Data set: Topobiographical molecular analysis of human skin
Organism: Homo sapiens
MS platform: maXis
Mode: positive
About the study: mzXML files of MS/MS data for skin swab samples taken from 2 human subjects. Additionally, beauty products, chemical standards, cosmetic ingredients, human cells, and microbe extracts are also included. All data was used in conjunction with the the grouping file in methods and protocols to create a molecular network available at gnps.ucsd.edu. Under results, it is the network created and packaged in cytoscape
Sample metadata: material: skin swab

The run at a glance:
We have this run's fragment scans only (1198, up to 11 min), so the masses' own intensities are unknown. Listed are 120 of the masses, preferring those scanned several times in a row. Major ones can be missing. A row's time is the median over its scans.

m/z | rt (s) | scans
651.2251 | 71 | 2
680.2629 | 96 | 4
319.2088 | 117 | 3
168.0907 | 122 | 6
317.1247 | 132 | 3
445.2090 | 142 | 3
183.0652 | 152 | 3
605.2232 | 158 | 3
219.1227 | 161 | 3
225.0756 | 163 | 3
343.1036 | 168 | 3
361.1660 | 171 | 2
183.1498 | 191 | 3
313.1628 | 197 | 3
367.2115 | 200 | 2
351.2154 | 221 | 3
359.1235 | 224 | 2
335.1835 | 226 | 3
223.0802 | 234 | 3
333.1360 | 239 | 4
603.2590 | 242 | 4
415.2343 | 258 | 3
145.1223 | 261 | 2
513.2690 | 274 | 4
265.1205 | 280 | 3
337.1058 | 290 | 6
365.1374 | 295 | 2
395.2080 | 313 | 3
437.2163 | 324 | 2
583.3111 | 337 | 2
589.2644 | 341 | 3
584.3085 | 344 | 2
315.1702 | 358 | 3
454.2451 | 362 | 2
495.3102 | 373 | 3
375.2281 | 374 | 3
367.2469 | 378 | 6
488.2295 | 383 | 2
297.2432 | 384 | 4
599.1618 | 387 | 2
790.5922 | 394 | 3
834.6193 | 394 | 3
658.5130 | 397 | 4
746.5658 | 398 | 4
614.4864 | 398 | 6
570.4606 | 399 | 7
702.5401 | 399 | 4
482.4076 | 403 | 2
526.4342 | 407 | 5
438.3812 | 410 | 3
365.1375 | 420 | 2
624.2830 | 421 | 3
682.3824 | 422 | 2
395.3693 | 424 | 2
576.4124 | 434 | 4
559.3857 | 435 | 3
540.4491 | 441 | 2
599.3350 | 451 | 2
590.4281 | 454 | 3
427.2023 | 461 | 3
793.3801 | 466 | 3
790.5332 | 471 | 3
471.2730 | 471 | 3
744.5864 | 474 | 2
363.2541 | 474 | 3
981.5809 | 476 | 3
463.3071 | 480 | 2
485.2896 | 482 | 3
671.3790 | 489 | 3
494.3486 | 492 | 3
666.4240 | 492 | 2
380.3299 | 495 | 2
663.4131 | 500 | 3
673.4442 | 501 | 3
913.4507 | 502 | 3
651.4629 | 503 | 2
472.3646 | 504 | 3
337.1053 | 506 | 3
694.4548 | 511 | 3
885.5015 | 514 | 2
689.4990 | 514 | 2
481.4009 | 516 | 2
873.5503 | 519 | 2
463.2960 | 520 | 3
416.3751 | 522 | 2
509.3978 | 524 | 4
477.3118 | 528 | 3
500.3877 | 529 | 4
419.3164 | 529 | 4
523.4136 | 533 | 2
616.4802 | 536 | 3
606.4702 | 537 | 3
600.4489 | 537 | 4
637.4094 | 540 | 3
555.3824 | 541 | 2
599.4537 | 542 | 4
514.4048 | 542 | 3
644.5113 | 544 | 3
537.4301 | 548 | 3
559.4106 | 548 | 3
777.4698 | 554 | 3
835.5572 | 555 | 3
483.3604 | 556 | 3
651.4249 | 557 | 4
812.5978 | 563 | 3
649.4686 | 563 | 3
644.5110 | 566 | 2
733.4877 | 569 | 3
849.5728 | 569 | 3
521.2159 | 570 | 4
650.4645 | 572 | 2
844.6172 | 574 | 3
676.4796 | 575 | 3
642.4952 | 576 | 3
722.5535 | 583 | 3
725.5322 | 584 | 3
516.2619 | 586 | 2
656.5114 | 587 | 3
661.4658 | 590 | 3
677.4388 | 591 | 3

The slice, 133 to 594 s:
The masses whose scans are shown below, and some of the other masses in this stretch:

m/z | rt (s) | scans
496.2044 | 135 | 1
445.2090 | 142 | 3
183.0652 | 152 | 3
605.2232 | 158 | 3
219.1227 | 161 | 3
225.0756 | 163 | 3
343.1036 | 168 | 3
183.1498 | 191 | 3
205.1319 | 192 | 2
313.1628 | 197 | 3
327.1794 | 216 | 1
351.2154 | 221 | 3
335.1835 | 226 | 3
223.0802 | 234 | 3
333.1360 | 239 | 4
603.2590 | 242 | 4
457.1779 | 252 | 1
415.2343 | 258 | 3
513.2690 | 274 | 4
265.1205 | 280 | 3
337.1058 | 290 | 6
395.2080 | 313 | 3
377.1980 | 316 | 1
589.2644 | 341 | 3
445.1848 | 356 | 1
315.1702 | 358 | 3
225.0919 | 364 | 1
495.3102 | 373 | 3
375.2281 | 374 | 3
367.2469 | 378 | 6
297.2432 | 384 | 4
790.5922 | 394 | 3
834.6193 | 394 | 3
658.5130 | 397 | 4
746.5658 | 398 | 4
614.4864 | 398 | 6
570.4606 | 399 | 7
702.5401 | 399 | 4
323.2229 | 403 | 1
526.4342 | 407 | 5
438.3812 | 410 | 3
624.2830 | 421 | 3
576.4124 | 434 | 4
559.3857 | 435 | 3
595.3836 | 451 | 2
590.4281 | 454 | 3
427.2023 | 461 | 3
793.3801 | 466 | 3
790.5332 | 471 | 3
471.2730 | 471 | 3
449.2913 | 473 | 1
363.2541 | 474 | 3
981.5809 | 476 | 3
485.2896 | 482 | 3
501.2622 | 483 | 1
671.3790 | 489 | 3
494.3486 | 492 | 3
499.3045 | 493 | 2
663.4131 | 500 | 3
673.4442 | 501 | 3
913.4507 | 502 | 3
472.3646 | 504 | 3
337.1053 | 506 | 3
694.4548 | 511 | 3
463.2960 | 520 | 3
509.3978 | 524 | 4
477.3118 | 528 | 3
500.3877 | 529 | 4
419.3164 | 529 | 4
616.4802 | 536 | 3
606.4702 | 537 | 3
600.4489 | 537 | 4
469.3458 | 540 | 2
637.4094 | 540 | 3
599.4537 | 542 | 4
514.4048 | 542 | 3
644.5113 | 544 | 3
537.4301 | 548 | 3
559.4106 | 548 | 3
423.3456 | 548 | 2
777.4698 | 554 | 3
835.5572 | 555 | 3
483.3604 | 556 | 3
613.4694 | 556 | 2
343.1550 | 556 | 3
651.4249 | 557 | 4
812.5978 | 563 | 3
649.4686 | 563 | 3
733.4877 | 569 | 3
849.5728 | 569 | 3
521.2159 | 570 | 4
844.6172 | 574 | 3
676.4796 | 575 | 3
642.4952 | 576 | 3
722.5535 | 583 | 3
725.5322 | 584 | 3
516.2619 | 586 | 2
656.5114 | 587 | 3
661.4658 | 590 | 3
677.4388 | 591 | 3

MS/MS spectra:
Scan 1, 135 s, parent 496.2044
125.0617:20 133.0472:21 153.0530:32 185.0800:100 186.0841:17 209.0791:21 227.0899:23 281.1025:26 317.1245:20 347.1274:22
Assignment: Composition C20H34NO13+; not identified further. Estimated probability 0.92.

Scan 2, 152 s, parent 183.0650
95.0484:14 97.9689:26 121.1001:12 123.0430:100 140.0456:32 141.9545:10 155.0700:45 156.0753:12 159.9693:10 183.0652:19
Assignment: Composition C9H11O4+; not identified further. Estimated probability 1.00.
Candidates for C9H10O4 [M+H]+, with the chance of each: Syringaldehyde, COc1cc(C=O)cc(OC)c1O (0.25); methyl 6,7-dioxabicyclo[3.2.2]nona-2,8-diene-1-carboxylate, COC(=O)C12C=CCC(C=C1)OO2 (0.03); not listed (0.72)

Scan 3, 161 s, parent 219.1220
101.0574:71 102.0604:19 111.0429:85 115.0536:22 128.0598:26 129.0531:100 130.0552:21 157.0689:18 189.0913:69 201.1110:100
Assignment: Ion C10H19O5+, likely [M+H]+ of C10H18O5; structure open. Estimated probability 0.94.
Candidates for C10H18O5 [M+H]+, with the chance of each: 6-(2-hydroxybutoxy)-6-oxohexanoic acid, CCC(O)COC(=O)CCCCC(=O)O (0.19); 6-(3-hydroxybutoxy)-6-oxohexanoic acid, CC(O)CCOC(=O)CCCCC(=O)O (0.13); AA-BD linear, O=C(O)CCCCC(=O)OCCCCO (0.06); 6-(3-hydroxybutan-2-yloxy)-6-oxohexanoic acid, CC(O)C(C)OC(=O)CCCCC(=O)O (0.04); not listed (0.58)

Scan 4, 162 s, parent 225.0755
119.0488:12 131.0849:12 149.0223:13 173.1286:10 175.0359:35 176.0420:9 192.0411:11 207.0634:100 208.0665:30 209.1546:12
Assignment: Composition C11H13O5+; not identified further. Estimated probability 0.99.
Candidates for C11H12O5 [M+H]+, with the chance of each: Sinapic acid, COc1cc(C=CC(=O)O)cc(OC)c1O (0.25); 3-(3-hydroxy-4,5-dimethoxyphenyl)prop-2-enoic acid, COc1cc(C=CC(=O)O)cc(O)c1OC (0.04); 3-(3-hydroxy-2,4-dimethoxyphenyl)prop-2-enoic acid, COc1ccc(C=CC(=O)O)c(OC)c1O (0.04); not listed (0.67)

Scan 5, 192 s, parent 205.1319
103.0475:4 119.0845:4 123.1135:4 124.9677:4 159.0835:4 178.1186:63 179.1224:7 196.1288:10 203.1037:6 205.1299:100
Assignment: Composition C10H18N2NaO+; not identified further. Estimated probability 0.94.

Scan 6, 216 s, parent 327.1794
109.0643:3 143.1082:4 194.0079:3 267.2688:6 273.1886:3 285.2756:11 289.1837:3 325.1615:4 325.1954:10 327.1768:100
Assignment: Composition C15H28NaO6+; not identified further. This ion alone may not settle the call.

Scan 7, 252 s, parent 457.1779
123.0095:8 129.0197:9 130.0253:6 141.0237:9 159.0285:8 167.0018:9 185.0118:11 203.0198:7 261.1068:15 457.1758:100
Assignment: Best ion formula, uncertain: C20H34KO9+. This ion alone may not settle the call.

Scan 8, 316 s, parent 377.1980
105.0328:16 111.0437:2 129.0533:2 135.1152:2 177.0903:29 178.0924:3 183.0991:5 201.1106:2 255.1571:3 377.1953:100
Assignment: Best ion formula, uncertain: C25H26N2Na+. This ion alone may not settle the call.

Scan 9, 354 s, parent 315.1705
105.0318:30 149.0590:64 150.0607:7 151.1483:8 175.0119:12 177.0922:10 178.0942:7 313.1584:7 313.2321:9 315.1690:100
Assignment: Best ion formula, uncertain: C18H23N2O3+. Estimated probability 0.58.

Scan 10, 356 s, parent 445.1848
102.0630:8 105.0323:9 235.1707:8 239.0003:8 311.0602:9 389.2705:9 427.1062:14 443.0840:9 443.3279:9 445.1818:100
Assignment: Best ion formula, uncertain: C22H30NaO8+. This ion alone may not settle the call.

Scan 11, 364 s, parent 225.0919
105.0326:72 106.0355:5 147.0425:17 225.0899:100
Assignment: Likely Dibenzoylmethane, O=C(CC(=O)c1ccccc1)c1ccccc1 (C15H12O2, [M+H]+). Estimated probability 0.75. Likely class: Linear 1,3-diarylpropanoids.
Candidates for C15H12O2 [M+H]+, with the chance of each: Dibenzoylmethane, O=C(CC(=O)c1ccccc1)c1ccccc1 (0.75); not listed (0.25)

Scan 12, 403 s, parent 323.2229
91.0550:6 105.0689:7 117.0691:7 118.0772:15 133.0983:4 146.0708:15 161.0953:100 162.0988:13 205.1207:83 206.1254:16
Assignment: Ion C19H31O4+, likely [M+H]+ of C19H30O4; structure open. Estimated probability 0.90.
Candidates for C19H30O4 [M+H]+, with the chance of each: CCCCOCCOCCOC(=O)c1ccc(C(C)(C)C)cc1 (in silico) (0.21); not listed (0.79)

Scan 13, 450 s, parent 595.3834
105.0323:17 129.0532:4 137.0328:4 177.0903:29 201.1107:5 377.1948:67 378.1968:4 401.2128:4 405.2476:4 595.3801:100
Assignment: Ion C31H56NaO9+, likely [M+Na]+ of C31H56O9; structure open. This ion alone may not settle the call. Estimated probability 0.72.

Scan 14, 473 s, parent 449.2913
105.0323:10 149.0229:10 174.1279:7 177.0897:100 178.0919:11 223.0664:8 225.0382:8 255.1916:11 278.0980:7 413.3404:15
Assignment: Best ion formula, uncertain: C26H41O6+. This ion alone may not settle the call. Estimated probability 0.75.

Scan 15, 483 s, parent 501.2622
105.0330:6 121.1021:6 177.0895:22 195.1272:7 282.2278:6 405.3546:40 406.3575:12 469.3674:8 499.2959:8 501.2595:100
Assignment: Best ion formula, uncertain: C27H42KO6+. This ion alone may not settle the call.

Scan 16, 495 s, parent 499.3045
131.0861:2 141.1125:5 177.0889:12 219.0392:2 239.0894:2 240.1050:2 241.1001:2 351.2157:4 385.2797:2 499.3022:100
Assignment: Ion C28H44NaO6+, likely [M+Na]+ of C28H44O6; structure open. This ion alone may not settle the call. Estimated probability 0.88.

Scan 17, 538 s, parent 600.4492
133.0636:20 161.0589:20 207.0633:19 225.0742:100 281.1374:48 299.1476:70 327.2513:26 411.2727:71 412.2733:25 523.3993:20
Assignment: Best ion formula, uncertain: C34H63O8+. What was isolated is the M+1 isotope of that ion. Estimated probability 0.71.

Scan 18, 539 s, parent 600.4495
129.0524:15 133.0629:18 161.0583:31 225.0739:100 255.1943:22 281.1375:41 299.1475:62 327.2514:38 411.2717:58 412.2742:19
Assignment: Ion C34H63O8+, likely [M+H]+ of C34H62O8; structure open. What was isolated is the M+1 isotope of that ion. Estimated probability 0.75.

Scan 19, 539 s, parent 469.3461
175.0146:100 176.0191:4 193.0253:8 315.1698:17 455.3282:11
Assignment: Ion C27H50O4P+, likely [M+H]+ of C27H49O4P; structure open. Estimated probability 0.80.
Candidates for C27H49O4P [M+H]+, with the chance of each: CC(C)CCCCCCCCOP(=O)(OCCCCCCCC(C)C)Oc1ccccc1 (in silico) (0.13); CCCCCCCCCCCOP(=O)(OCCCCCCCCCC)Oc1ccccc1 (in silico) (0.06); not listed (0.81)

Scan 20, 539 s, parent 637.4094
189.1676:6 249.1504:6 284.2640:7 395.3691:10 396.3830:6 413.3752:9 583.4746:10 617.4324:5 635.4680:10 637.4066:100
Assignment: Best ion formula, uncertain: C34H62KO8+. This ion alone may not settle the call.

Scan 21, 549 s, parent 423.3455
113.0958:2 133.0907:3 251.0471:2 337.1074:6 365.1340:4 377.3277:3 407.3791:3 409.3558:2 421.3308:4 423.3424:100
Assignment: Composition C24H48NaO4+; not identified further. This ion alone may not settle the call.

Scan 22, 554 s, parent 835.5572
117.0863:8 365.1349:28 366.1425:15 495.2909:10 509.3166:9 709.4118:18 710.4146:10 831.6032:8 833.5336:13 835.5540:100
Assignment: Best ion formula, uncertain: C45H80NaO12+. This ion alone may not settle the call. Estimated probability 0.70.

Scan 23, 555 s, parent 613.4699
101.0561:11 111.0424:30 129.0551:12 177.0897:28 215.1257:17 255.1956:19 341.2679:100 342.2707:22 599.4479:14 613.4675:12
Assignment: Best ion formula, uncertain: C35H65O8+. This ion alone may not settle the call. Estimated probability 0.58.

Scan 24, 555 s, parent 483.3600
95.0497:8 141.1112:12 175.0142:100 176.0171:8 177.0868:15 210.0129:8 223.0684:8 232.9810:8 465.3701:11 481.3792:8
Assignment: Best ion formula, uncertain: C28H52O4P+. Estimated probability 0.57.

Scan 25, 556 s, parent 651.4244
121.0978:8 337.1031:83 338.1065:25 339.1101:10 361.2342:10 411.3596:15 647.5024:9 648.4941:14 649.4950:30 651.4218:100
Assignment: Best ion formula, uncertain: C35H64KO8+. This ion alone may not settle the call.

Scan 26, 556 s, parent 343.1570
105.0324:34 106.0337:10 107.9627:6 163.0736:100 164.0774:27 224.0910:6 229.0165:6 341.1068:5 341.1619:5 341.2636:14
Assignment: Tentatively Di(propylene glycol) dibenzoate, CC(COCC(C)OC(=O)c1ccccc1)OC(=O)c1ccccc1 (C20H22O5, [M+H]+). A better scan would help confirm this. Estimated probability 0.51.
Candidates for C20H22O5 [M+H]+, with the chance of each: Di(propylene glycol) dibenzoate, CC(COCC(C)OC(=O)c1ccccc1)OC(=O)c1ccccc1 (0.51); 2-(2-benzoyloxypropoxy)propyl benzoate, CC(COC(=O)c1ccccc1)OCC(C)OC(=O)c1ccccc1 (0.09); 3-(3-benzoyloxypropoxy)propyl benzoate, O=C(OCCCOCCCOC(=O)c1ccccc1)c1ccccc1 (0.08); 2-(1-benzoyloxypropan-2-yloxy)propyl benzoate, CC(COC(=O)c1ccccc1)OC(C)COC(=O)c1ccccc1 (0.07); not listed (0.25)

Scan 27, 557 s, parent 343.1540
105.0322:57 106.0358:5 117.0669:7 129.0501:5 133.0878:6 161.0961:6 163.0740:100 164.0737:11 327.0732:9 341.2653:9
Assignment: Tentatively Di(propylene glycol) dibenzoate, CC(COCC(C)OC(=O)c1ccccc1)OC(=O)c1ccccc1 (C20H22O5, [M+H]+). Estimated probability 0.54. Likely class: Benzene and substituted derivatives. A better scan would help confirm this.
Candidates for C20H22O5 [M+H]+, with the chance of each: Di(propylene glycol) dibenzoate, CC(COCC(C)OC(=O)c1ccccc1)OC(=O)c1ccccc1 (0.54); 2-(2-benzoyloxypropoxy)propyl benzoate, CC(COC(=O)c1ccccc1)OCC(C)OC(=O)c1ccccc1 (0.12); 3-(3-benzoyloxypropoxy)propyl benzoate, O=C(OCCCOCCCOC(=O)c1ccccc1)c1ccccc1 (0.09); 2-(1-benzoyloxypropan-2-yloxy)propyl benzoate, CC(COC(=O)c1ccccc1)OC(C)COC(=O)c1ccccc1 (0.05); not listed (0.20)

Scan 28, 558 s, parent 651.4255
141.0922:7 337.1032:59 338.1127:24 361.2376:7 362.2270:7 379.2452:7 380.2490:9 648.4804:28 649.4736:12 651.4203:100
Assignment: Best ion formula, uncertain: C35H64KO8+. This ion alone may not settle the call.

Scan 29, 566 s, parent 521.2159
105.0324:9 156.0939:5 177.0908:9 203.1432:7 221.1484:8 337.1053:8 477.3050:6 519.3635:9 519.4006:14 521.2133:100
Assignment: Ion C28H34NaO8+, likely [M+Na]+ of C28H34O8; structure open. This ion alone may not settle the call. Estimated probability 0.73.

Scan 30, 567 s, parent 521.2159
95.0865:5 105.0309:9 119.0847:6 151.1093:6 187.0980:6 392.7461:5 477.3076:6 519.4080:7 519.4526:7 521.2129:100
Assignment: Best ion formula, uncertain: C28H34NaO8+. This ion alone may not settle the call.

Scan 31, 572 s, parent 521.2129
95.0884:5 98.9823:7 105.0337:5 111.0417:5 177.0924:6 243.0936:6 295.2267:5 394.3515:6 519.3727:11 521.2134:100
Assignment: Best ion formula, uncertain: C28H34NaO8+. This ion alone may not settle the call.

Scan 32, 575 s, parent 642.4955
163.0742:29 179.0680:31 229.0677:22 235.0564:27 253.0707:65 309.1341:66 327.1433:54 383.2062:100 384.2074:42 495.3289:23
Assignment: Ion C36H68NO8+, likely [M+NH4]+ of C36H64O8; structure open. Estimated probability 0.73.

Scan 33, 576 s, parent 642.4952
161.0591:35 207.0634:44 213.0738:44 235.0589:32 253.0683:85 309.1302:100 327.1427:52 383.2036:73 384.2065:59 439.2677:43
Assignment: Ion C36H68NO8+, likely [M+NH4]+ of C36H64O8; structure open. Estimated probability 0.73.

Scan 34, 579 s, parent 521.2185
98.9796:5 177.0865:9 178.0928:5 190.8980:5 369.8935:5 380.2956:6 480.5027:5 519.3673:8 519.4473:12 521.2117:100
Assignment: Best ion formula, uncertain: C28H34NaO8+. This ion alone may not settle the call.

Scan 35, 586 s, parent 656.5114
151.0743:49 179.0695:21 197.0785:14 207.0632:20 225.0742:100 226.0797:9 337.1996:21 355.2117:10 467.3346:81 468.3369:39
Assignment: Best ion formula, uncertain: C37H70NO8+. A better scan would help confirm this. Estimated probability 0.56.

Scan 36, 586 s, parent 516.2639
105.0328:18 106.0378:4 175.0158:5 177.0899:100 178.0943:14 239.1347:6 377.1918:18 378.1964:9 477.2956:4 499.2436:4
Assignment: Ion C28H38NO8+, likely [M+NH4]+ of C28H34O8; structure open. Estimated probability 0.88. Likely class: Benzene and substituted derivatives.

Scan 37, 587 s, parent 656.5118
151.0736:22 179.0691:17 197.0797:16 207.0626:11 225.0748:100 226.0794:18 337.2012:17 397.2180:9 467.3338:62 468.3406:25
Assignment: Best ion formula, uncertain: C37H70NO8+. A better scan would help confirm this. Estimated probability 0.54.

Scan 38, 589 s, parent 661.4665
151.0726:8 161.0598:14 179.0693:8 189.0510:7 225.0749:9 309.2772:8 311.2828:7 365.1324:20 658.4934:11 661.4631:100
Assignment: Best ion formula, uncertain: C37H66NaO8+. This ion alone may not settle the call.

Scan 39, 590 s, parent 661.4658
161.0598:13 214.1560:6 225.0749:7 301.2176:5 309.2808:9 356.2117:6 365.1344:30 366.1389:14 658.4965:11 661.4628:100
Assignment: Best ion formula, uncertain: C37H66NaO8+. This ion alone may not settle the call.

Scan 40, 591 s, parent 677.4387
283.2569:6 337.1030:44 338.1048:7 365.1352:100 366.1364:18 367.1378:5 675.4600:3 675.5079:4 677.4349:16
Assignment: Best ion formula, uncertain: C37H66KO8+. This ion alone may not settle the call.

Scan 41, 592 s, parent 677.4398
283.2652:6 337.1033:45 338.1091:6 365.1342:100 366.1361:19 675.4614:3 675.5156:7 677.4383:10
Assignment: Best ion formula, uncertain: C37H66KO8+. This ion alone may not settle the call. Estimated probability 0.67.

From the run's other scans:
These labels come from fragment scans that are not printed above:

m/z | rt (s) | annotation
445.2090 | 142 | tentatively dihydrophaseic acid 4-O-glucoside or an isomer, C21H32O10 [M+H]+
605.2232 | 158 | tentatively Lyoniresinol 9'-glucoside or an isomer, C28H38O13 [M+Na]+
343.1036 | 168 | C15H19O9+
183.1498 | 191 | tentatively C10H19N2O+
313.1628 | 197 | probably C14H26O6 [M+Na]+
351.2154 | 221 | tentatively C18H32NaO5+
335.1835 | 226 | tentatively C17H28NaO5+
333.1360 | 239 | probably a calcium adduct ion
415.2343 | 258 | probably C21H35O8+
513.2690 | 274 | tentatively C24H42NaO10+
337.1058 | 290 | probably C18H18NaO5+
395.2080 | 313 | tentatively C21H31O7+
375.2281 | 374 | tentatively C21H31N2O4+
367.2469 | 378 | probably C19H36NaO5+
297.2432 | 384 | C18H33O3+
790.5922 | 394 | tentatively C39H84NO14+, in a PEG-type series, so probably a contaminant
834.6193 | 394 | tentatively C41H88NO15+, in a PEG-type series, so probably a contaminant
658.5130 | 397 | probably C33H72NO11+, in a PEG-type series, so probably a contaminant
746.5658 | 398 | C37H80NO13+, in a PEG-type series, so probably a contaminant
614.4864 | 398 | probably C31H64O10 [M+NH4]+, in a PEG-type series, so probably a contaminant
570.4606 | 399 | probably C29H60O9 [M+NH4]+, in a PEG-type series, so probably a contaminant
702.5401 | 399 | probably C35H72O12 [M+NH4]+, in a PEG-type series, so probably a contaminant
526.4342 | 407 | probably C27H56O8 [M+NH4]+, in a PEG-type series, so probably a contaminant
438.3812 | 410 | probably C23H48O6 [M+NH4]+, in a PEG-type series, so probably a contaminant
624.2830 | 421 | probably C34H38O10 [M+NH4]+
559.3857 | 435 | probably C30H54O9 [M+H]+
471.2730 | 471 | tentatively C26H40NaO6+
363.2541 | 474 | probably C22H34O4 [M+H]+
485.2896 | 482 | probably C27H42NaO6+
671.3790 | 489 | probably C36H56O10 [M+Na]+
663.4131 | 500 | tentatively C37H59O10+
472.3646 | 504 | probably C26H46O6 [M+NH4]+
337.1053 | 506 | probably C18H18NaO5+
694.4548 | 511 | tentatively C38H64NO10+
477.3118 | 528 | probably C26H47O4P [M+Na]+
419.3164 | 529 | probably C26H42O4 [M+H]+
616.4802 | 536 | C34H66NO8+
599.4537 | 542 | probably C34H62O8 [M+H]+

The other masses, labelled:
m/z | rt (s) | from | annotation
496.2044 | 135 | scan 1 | C20H34NO13+
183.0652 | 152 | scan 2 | C9H11O4+
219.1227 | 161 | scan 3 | probably C10H18O5 [M+H]+
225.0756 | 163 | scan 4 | C11H13O5+
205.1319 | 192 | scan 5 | C10H18N2NaO+
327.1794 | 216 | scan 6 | probably C15H28NaO6+
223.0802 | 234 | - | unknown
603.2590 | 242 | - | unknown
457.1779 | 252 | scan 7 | tentatively C20H34KO9+
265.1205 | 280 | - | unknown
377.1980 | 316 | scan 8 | tentatively C25H26N2Na+
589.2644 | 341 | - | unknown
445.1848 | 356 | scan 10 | tentatively C22H30NaO8+
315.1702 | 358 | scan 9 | tentatively C18H23N2O3+
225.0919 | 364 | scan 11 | likely Dibenzoylmethane, C15H12O2 [M+H]+
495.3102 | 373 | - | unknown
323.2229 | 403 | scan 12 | probably C19H30O4 [M+H]+
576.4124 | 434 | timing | probably [M+NH4]+ of the molecule that gives 559.3857 (C30H54O9)
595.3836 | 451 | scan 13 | probably C31H56O9 [M+Na]+
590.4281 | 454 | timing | probably [M+NH4]+ of the molecule that gives 595.3836 (C31H56O9)
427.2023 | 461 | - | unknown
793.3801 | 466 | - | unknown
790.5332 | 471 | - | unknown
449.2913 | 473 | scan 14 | tentatively C26H41O6+
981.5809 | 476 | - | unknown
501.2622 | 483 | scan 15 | tentatively C27H42KO6+
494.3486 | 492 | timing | probably [M+NH4]+ of the molecule that gives 499.3045 (C28H44O6)
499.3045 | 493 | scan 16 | probably C28H44O6 [M+Na]+
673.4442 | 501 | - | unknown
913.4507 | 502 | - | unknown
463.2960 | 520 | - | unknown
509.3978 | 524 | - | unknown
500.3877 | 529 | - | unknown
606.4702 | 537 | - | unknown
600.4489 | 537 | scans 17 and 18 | perhaps an isotope peak of C34H63O8+
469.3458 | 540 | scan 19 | probably C27H49O4P [M+H]+
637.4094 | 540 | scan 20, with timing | probably [M+K]+ of the molecule that gives 599.4537 (C34H62O8)
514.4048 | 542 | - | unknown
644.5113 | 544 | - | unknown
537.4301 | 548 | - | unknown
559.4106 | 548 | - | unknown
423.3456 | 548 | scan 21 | probably C24H48NaO4+
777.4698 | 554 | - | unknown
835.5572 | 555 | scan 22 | tentatively C45H80NaO12+
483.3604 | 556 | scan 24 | tentatively C28H52O4P+
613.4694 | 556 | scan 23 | tentatively C35H65O8+
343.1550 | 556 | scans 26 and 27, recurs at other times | tentatively Di(propylene glycol) dibenzoate, C20H22O5 [M+H]+, usually a lab contaminant (perhaps background, or a peak's tail)
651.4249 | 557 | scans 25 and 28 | tentatively C35H64KO8+
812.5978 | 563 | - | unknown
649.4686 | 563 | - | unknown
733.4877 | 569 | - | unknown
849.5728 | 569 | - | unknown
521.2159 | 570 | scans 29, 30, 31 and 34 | probably C28H34O8 [M+Na]+
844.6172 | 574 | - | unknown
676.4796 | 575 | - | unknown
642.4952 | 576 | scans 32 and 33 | probably C36H64O8 [M+NH4]+
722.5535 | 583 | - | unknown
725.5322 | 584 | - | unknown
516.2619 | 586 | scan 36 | probably C28H34O8 [M+NH4]+
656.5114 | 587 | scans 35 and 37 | tentatively C37H70NO8+
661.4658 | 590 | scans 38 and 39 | tentatively C37H66NaO8+
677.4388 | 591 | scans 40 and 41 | tentatively C37H66KO8+

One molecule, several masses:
- At 435 s, 2 masses probably come from one molecule, C30H54O9: 559.3857 [M+H]+ and 576.4124 [M+NH4]+.
- At 451 s, 2 masses probably come from one molecule, C31H56O9: 595.3836 [M+Na]+ and 590.4281 [M+NH4]+.
- At 493 s, 2 masses probably come from one molecule, C28H44O6: 499.3045 [M+Na]+ and 494.3486 [M+NH4]+.
- At 542 s, 2 masses probably come from one molecule, C34H62O8: 599.4537 [M+H]+ and 637.4094 [M+K]+.